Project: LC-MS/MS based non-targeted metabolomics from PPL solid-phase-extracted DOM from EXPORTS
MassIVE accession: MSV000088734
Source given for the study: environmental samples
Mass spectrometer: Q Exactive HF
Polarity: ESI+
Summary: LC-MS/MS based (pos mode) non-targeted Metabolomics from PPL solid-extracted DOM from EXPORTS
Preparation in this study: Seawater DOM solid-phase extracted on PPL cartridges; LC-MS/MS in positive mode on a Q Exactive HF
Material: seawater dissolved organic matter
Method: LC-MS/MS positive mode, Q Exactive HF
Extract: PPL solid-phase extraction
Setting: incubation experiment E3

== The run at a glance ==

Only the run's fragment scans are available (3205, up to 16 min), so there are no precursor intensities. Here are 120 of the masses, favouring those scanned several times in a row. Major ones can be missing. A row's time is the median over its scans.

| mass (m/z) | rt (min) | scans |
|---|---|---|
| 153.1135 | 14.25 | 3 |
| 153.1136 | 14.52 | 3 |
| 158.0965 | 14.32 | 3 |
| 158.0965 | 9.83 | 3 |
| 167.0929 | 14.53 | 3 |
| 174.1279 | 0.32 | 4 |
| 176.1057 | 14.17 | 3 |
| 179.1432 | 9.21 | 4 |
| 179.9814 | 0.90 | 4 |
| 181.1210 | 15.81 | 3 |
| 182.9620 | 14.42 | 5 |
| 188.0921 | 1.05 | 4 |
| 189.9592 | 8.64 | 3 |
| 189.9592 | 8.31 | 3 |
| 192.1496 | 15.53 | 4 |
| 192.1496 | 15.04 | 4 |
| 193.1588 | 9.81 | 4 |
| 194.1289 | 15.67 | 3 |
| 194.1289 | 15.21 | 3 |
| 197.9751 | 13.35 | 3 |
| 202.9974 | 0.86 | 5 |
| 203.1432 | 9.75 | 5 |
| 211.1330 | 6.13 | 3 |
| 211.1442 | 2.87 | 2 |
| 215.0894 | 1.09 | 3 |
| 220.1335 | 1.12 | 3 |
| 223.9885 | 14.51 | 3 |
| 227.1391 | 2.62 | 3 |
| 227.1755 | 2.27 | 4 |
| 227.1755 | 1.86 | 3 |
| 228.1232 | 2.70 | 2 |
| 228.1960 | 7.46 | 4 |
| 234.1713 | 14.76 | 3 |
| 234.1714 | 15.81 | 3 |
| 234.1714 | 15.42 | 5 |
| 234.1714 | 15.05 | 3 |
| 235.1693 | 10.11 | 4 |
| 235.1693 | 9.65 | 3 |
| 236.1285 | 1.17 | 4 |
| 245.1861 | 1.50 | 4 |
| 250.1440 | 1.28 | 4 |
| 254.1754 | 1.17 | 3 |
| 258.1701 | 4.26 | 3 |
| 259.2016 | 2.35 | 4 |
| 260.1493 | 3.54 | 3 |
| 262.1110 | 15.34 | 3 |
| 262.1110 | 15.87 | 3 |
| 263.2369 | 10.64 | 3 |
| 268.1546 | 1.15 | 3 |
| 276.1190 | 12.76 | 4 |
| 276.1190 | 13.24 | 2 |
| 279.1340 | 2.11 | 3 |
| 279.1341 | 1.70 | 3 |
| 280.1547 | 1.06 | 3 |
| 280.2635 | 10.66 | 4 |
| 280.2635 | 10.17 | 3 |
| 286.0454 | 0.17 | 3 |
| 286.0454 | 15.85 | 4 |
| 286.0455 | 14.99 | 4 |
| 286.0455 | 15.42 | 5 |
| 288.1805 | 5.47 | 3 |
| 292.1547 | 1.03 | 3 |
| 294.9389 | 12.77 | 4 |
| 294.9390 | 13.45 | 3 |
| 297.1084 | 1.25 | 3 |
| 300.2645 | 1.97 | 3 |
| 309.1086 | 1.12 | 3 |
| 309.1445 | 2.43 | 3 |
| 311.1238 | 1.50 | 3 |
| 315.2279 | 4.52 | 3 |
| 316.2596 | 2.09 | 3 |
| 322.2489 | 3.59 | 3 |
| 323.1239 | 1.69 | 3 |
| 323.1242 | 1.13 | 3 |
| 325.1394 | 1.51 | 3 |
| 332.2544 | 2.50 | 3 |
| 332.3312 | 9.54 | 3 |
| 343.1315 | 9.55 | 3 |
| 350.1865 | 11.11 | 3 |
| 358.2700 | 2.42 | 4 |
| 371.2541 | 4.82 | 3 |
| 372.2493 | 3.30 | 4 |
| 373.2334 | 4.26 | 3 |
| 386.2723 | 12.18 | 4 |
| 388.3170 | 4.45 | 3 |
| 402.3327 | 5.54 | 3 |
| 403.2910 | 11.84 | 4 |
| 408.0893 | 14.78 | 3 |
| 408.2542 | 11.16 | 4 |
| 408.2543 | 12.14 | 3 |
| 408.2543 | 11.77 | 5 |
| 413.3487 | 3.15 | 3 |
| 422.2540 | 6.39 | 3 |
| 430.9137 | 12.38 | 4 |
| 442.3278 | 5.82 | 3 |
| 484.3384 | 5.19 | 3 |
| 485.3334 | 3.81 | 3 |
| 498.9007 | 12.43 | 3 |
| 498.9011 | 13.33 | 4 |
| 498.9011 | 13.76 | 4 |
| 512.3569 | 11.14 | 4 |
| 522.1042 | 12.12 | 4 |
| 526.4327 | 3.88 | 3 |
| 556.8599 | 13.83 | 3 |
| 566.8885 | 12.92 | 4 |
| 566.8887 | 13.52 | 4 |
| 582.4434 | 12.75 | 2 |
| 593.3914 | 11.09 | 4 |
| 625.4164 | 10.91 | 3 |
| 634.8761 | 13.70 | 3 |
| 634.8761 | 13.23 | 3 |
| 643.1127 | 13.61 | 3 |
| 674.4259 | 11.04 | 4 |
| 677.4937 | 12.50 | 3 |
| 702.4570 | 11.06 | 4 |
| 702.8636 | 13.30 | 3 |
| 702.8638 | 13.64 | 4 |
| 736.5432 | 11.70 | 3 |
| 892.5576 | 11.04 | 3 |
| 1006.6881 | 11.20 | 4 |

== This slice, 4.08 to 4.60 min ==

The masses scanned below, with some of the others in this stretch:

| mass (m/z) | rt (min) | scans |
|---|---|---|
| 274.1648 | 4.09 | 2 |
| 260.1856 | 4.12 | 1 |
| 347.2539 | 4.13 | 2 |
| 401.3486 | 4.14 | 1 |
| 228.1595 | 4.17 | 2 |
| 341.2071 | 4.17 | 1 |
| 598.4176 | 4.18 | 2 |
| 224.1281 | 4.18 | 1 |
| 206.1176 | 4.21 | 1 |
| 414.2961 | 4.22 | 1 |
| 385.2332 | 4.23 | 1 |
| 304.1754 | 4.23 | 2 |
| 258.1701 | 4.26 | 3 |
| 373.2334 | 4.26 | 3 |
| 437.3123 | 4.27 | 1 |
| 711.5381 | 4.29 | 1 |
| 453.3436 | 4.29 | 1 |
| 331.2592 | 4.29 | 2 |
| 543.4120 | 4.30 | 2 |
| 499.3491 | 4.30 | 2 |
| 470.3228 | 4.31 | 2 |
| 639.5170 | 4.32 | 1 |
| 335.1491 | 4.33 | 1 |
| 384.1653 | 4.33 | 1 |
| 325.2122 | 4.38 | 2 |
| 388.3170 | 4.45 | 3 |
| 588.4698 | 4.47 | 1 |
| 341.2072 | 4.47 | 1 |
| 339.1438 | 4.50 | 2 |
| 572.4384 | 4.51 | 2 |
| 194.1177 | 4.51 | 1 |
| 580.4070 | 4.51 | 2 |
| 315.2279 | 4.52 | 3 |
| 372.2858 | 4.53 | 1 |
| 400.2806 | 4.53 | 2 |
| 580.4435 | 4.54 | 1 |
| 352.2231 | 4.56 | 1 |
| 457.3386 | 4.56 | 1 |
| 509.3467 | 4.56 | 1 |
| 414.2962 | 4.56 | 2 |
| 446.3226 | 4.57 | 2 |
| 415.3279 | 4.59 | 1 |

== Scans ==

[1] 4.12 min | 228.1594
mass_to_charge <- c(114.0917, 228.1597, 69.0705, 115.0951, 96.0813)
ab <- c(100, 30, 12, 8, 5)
Ion formula C12H22NO3+; adduct and structure open.
Peaks:
  228.1597 C12H22NO3+ precursor
  114.0917 C6H12NO+
  96.0813 C6H10N+
  69.0705 C5H9+

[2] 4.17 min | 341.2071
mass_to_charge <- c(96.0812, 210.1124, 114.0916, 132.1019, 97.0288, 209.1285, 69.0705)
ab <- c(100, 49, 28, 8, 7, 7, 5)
Likely formula C17H28N2O5 ([M+H]+, ion C17H29N2O5+).
Candidates for C17H28N2O5 [M+H]+, with the chance of each:
  CC(=O)C=CC(=O)NCCCCCC(=O)NCCCCCC(=O)O (in silico) 0.17
  something else 0.83
Peaks:
  210.1124 C11H16NO3+
  209.1285 C11H17N2O2+
  132.1019 C6H14NO2+
  114.0916 C6H12NO+
  97.0288 C5H5O2+
  96.0812 C6H10N+
  69.0705 C5H9+

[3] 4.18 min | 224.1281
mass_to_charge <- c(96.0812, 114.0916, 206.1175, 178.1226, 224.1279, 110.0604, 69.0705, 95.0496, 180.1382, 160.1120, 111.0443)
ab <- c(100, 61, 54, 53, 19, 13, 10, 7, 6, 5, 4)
Ion formula C12H18NO3+; adduct and structure open.
Peaks:
  224.1279 C12H18NO3+ precursor
  206.1175 C12H16NO2+ (H2O lost)
  180.1382 C11H18NO+ (CO2 lost)
  178.1226 C11H16NO+ (CH2O2 lost)
  160.1120 C11H14N+ (CH2O2 + H2O lost)
  114.0916 C6H12NO+
  111.0443 C6H7O2+
  110.0604 C6H8NO+
  96.0812 C6H10N+
  95.0496 C6H7O+
  69.0705 C5H9+

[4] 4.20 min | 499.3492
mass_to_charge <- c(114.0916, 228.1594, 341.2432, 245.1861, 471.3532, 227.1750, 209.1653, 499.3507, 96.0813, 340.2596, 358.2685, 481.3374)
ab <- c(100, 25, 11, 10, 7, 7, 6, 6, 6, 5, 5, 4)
Likely formula C25H46N4O6 ([M+H]+, ion C25H47N4O6+). Class: Fatty Acyls.
Candidates for C25H46N4O6 [M+H]+, with the chance of each:
  COC(=O)CCCCC(=O)NCCCCCC(=O)NCCCCCC(=O)NCCCCCC(N)=O (in silico) 0.14
  something else 0.86
Peaks:
  499.3507 C25H47N4O6+ precursor
  340.2596 C18H34N3O3+
  245.1861 C12H25N2O3+
  228.1594 C12H22NO3+
  209.1653 C12H21N2O+
  114.0916 C6H12NO+
  96.0813 C6H10N+

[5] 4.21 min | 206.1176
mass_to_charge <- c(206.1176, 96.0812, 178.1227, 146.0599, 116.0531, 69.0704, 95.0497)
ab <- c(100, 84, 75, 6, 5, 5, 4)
Ion formula C12H16NO2+; adduct and structure open.
Peaks:
  206.1176 C12H16NO2+ precursor
  178.1227 C11H16NO+ (CO lost)
  146.0599 C9H8NO+ (C3H8O lost)
  96.0812 C6H10N+
  95.0497 C6H7O+
  69.0704 C5H9+

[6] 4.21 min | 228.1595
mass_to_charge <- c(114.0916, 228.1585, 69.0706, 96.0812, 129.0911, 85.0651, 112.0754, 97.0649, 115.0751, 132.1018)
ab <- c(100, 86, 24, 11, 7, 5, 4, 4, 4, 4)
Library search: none. Formula candidates: C12H22NO3+ 0.89. If right, neutral C12H21NO3, [M+H]+. Under C12H22NO3+: peaks explained: 132.1018 C6H14NO2+, 129.0911 C7H13O2+, 115.0751 C6H11O2+, 114.0916 C6H12NO+, 112.0754 C6H10NO+, 97.0649 C6H9O+, 96.0812 C6H10N+, 85.0651 C5H9O+, 69.0706 C5H9+.

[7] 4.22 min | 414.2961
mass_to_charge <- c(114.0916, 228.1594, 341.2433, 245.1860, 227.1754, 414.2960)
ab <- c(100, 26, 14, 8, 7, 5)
Likely formula C21H39N3O5 ([M+H]+, ion C21H40N3O5+). Class: Fatty Acyls.
Candidates for C21H39N3O5 [M+H]+, with the chance of each:
  CCC(=O)NCCCCCC(=O)NCCCCCC(=O)NCCCCCC(=O)O (in silico) 0.19
  something else 0.81
Peaks:
  414.2960 C21H40N3O5+ precursor
  245.1860 C12H25N2O3+
  228.1594 C12H22NO3+
  227.1754 C12H23N2O2+
  114.0916 C6H12NO+

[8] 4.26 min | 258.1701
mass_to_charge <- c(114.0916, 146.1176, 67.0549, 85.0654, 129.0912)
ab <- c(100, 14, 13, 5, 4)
Ion formula C13H24NO4+; adduct and structure open. Class: Fatty Acyls.
Peaks:
  146.1176 C7H16NO2+
  129.0912 C7H13O2+
  114.0916 C6H12NO+
  85.0654 C5H9O+
  67.0549 C5H7+

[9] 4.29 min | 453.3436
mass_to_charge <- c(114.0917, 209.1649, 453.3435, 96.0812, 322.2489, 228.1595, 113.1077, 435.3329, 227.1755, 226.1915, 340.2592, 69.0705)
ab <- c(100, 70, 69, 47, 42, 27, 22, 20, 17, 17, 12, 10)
Ion formula C24H45N4O4+; adduct and structure open. Class: Lactams.
Peaks:
  453.3435 C24H45N4O4+ precursor
  228.1595 C12H22NO3+
  227.1755 C12H23N2O2+
  226.1915 C12H24N3O+
  209.1649 C12H21N2O+
  114.0917 C6H12NO+
  113.1077 C6H13N2+
  96.0812 C6H10N+
  69.0705 C5H9+

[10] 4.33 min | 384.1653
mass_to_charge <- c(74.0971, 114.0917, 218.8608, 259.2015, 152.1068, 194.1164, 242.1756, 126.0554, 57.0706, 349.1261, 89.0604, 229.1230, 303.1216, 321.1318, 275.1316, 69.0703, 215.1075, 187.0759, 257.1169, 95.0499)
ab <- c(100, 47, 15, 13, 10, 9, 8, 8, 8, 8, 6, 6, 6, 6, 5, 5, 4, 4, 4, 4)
Ion formula C18H26NO8+; adduct and structure open. A better scan would help confirm this.
Peaks:
  229.1230 C15H17O2+
  215.1075 C14H15O2+
  187.0759 C12H11O2+
  152.1068 C9H14NO+
  95.0499 C6H7O+
  89.0604 C4H9O2+
  69.0703 C5H9+
  57.0706 C4H9+

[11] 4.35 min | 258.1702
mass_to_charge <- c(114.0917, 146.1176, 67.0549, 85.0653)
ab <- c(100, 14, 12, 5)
Ion formula C13H24NO4+; adduct and structure open. Class: Fatty Acyls.
Peaks:
  146.1176 C7H16NO2+
  114.0917 C6H12NO+
  85.0653 C5H9O+
  67.0549 C5H7+

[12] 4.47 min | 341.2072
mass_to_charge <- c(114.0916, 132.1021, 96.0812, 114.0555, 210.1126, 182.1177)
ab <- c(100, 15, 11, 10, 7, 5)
Likely formula C17H28N2O5 ([M+H]+, ion C17H29N2O5+).
Candidates for C17H28N2O5 [M+H]+, with the chance of each:
  CC1CC(=O)N(CCCCCC(=O)NCCCCCC(=O)O)C1=O (in silico) 0.14
  something else 0.86
Peaks:
  210.1126 C11H16NO3+
  182.1177 C10H16NO2+
  132.1021 C6H14NO2+
  114.0916 C6H12NO+
  114.0555 C5H8NO2+
  96.0812 C6H10N+

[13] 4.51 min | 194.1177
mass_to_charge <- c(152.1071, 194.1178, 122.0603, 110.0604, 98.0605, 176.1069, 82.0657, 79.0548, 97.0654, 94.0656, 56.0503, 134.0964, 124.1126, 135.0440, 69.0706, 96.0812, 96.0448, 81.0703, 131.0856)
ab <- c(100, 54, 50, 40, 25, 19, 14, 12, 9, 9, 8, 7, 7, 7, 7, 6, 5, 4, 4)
Ion formula C11H16NO2+; adduct and structure open.
Peaks:
  194.1178 C11H16NO2+ precursor
  176.1069 C11H14NO+ (H2O lost)
  152.1071 C9H14NO+ (C2H2O lost)
  135.0440 C8H7O2+ (C3H9N lost)
  134.0964 C9H12N+ (C2H4O2 lost)
  131.0856 C10H11+ (CH5NO2 lost)
  124.1126 C8H14N+ (C3H2O2 lost)
  122.0603 C7H8NO+ (C4H8O lost)
  110.0604 C6H8NO+ (C5H8O lost)
  98.0605 C5H8NO+ (C6H8O lost)
  97.0654 C6H9O+ (C5H7NO lost)
  96.0812 C6H10N+ (C5H6O2 lost)
  96.0448 C5H6NO+ (C6H10O lost)
  94.0656 C6H8N+
  82.0657 C5H8N+
  81.0703 C6H9+
  79.0548 C6H7+
  69.0706 C5H9+
  56.0503 C3H6N+

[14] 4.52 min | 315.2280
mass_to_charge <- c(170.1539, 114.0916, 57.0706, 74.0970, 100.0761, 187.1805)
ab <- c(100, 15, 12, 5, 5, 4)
Likely formula C16H30N2O4 ([M+H]+, ion C16H31N2O4+). Class: Fatty Acyls.
Peaks:
  187.1805 C10H23N2O+
  170.1539 C10H20NO+
  114.0916 C6H12NO+
  100.0761 C5H10NO+
  74.0970 C4H12N+
  57.0706 C4H9+

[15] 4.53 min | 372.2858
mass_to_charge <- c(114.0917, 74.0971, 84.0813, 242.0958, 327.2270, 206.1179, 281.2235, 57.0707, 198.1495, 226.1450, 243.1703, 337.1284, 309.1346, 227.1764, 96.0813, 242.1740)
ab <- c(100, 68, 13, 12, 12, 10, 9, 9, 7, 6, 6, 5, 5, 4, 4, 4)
Ion formula C19H38N3O4+; adduct and structure open.
Peaks:
  281.2235 C16H29N2O2+ (C3H9NO2 lost)
  243.1703 C12H23N2O3+
  227.1764 C12H23N2O2+
  226.1450 C12H20NO3+
  198.1495 C11H20NO2+
  114.0917 C6H12NO+
  96.0813 C6H10N+
  84.0813 C5H10N+
  74.0971 C4H12N+
  57.0707 C4H9+

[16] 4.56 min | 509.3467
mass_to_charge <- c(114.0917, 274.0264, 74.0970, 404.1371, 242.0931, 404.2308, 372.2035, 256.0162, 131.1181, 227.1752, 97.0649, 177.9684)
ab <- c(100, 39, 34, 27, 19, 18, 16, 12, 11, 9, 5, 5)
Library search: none. No confident formula. Fragments with one fitting formula: 131.1181 C6H15N2O+, 114.0917 C6H12NO+, 74.0970 C4H12N+.

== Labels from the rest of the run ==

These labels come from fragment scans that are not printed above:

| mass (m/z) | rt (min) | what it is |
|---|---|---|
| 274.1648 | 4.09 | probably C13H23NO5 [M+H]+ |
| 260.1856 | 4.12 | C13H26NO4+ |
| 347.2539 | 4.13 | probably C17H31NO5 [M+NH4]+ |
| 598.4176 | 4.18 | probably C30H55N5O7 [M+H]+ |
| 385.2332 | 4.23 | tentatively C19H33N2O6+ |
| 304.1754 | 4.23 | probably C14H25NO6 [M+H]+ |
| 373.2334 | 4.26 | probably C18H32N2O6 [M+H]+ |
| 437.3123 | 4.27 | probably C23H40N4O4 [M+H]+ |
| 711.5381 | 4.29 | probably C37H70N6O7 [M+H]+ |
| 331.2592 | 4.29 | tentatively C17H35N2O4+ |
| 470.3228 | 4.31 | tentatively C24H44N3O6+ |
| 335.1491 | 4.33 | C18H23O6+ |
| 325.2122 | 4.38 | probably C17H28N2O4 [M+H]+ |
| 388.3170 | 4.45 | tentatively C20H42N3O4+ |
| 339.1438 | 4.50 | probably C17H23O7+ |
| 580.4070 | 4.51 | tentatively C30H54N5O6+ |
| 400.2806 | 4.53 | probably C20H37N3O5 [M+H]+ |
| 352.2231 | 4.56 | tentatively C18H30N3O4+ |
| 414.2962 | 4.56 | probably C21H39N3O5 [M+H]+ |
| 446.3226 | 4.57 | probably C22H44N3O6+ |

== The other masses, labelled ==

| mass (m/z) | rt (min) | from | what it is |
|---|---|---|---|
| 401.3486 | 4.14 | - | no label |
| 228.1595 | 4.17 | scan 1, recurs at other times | C12H22NO3+ (perhaps background, or a peak's tail) |
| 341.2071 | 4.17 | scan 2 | probably C17H28N2O5 [M+H]+ |
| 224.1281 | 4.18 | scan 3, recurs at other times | C12H18NO3+ (perhaps background, or a peak's tail) |
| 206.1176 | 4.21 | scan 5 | C12H16NO2+ |
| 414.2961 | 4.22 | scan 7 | probably C21H39N3O5 [M+H]+ |
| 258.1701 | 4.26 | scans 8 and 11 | C13H24NO4+ |
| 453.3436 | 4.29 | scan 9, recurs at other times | C24H45N4O4+ (perhaps background, or a peak's tail) |
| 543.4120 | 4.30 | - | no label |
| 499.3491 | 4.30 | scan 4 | probably C25H46N4O6 [M+H]+ |
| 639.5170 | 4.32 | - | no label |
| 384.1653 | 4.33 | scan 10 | probably C18H26NO8+ |
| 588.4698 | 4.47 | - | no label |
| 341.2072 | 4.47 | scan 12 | probably C17H28N2O5 [M+H]+ |
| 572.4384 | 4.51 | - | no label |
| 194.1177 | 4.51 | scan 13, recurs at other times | C11H16NO2+ (perhaps background, or a peak's tail) |
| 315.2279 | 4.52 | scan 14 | probably C16H30N2O4 [M+H]+ |
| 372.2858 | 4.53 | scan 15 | C19H38N3O4+ |
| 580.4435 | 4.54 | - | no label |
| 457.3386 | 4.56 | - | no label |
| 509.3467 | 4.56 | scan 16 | no label |
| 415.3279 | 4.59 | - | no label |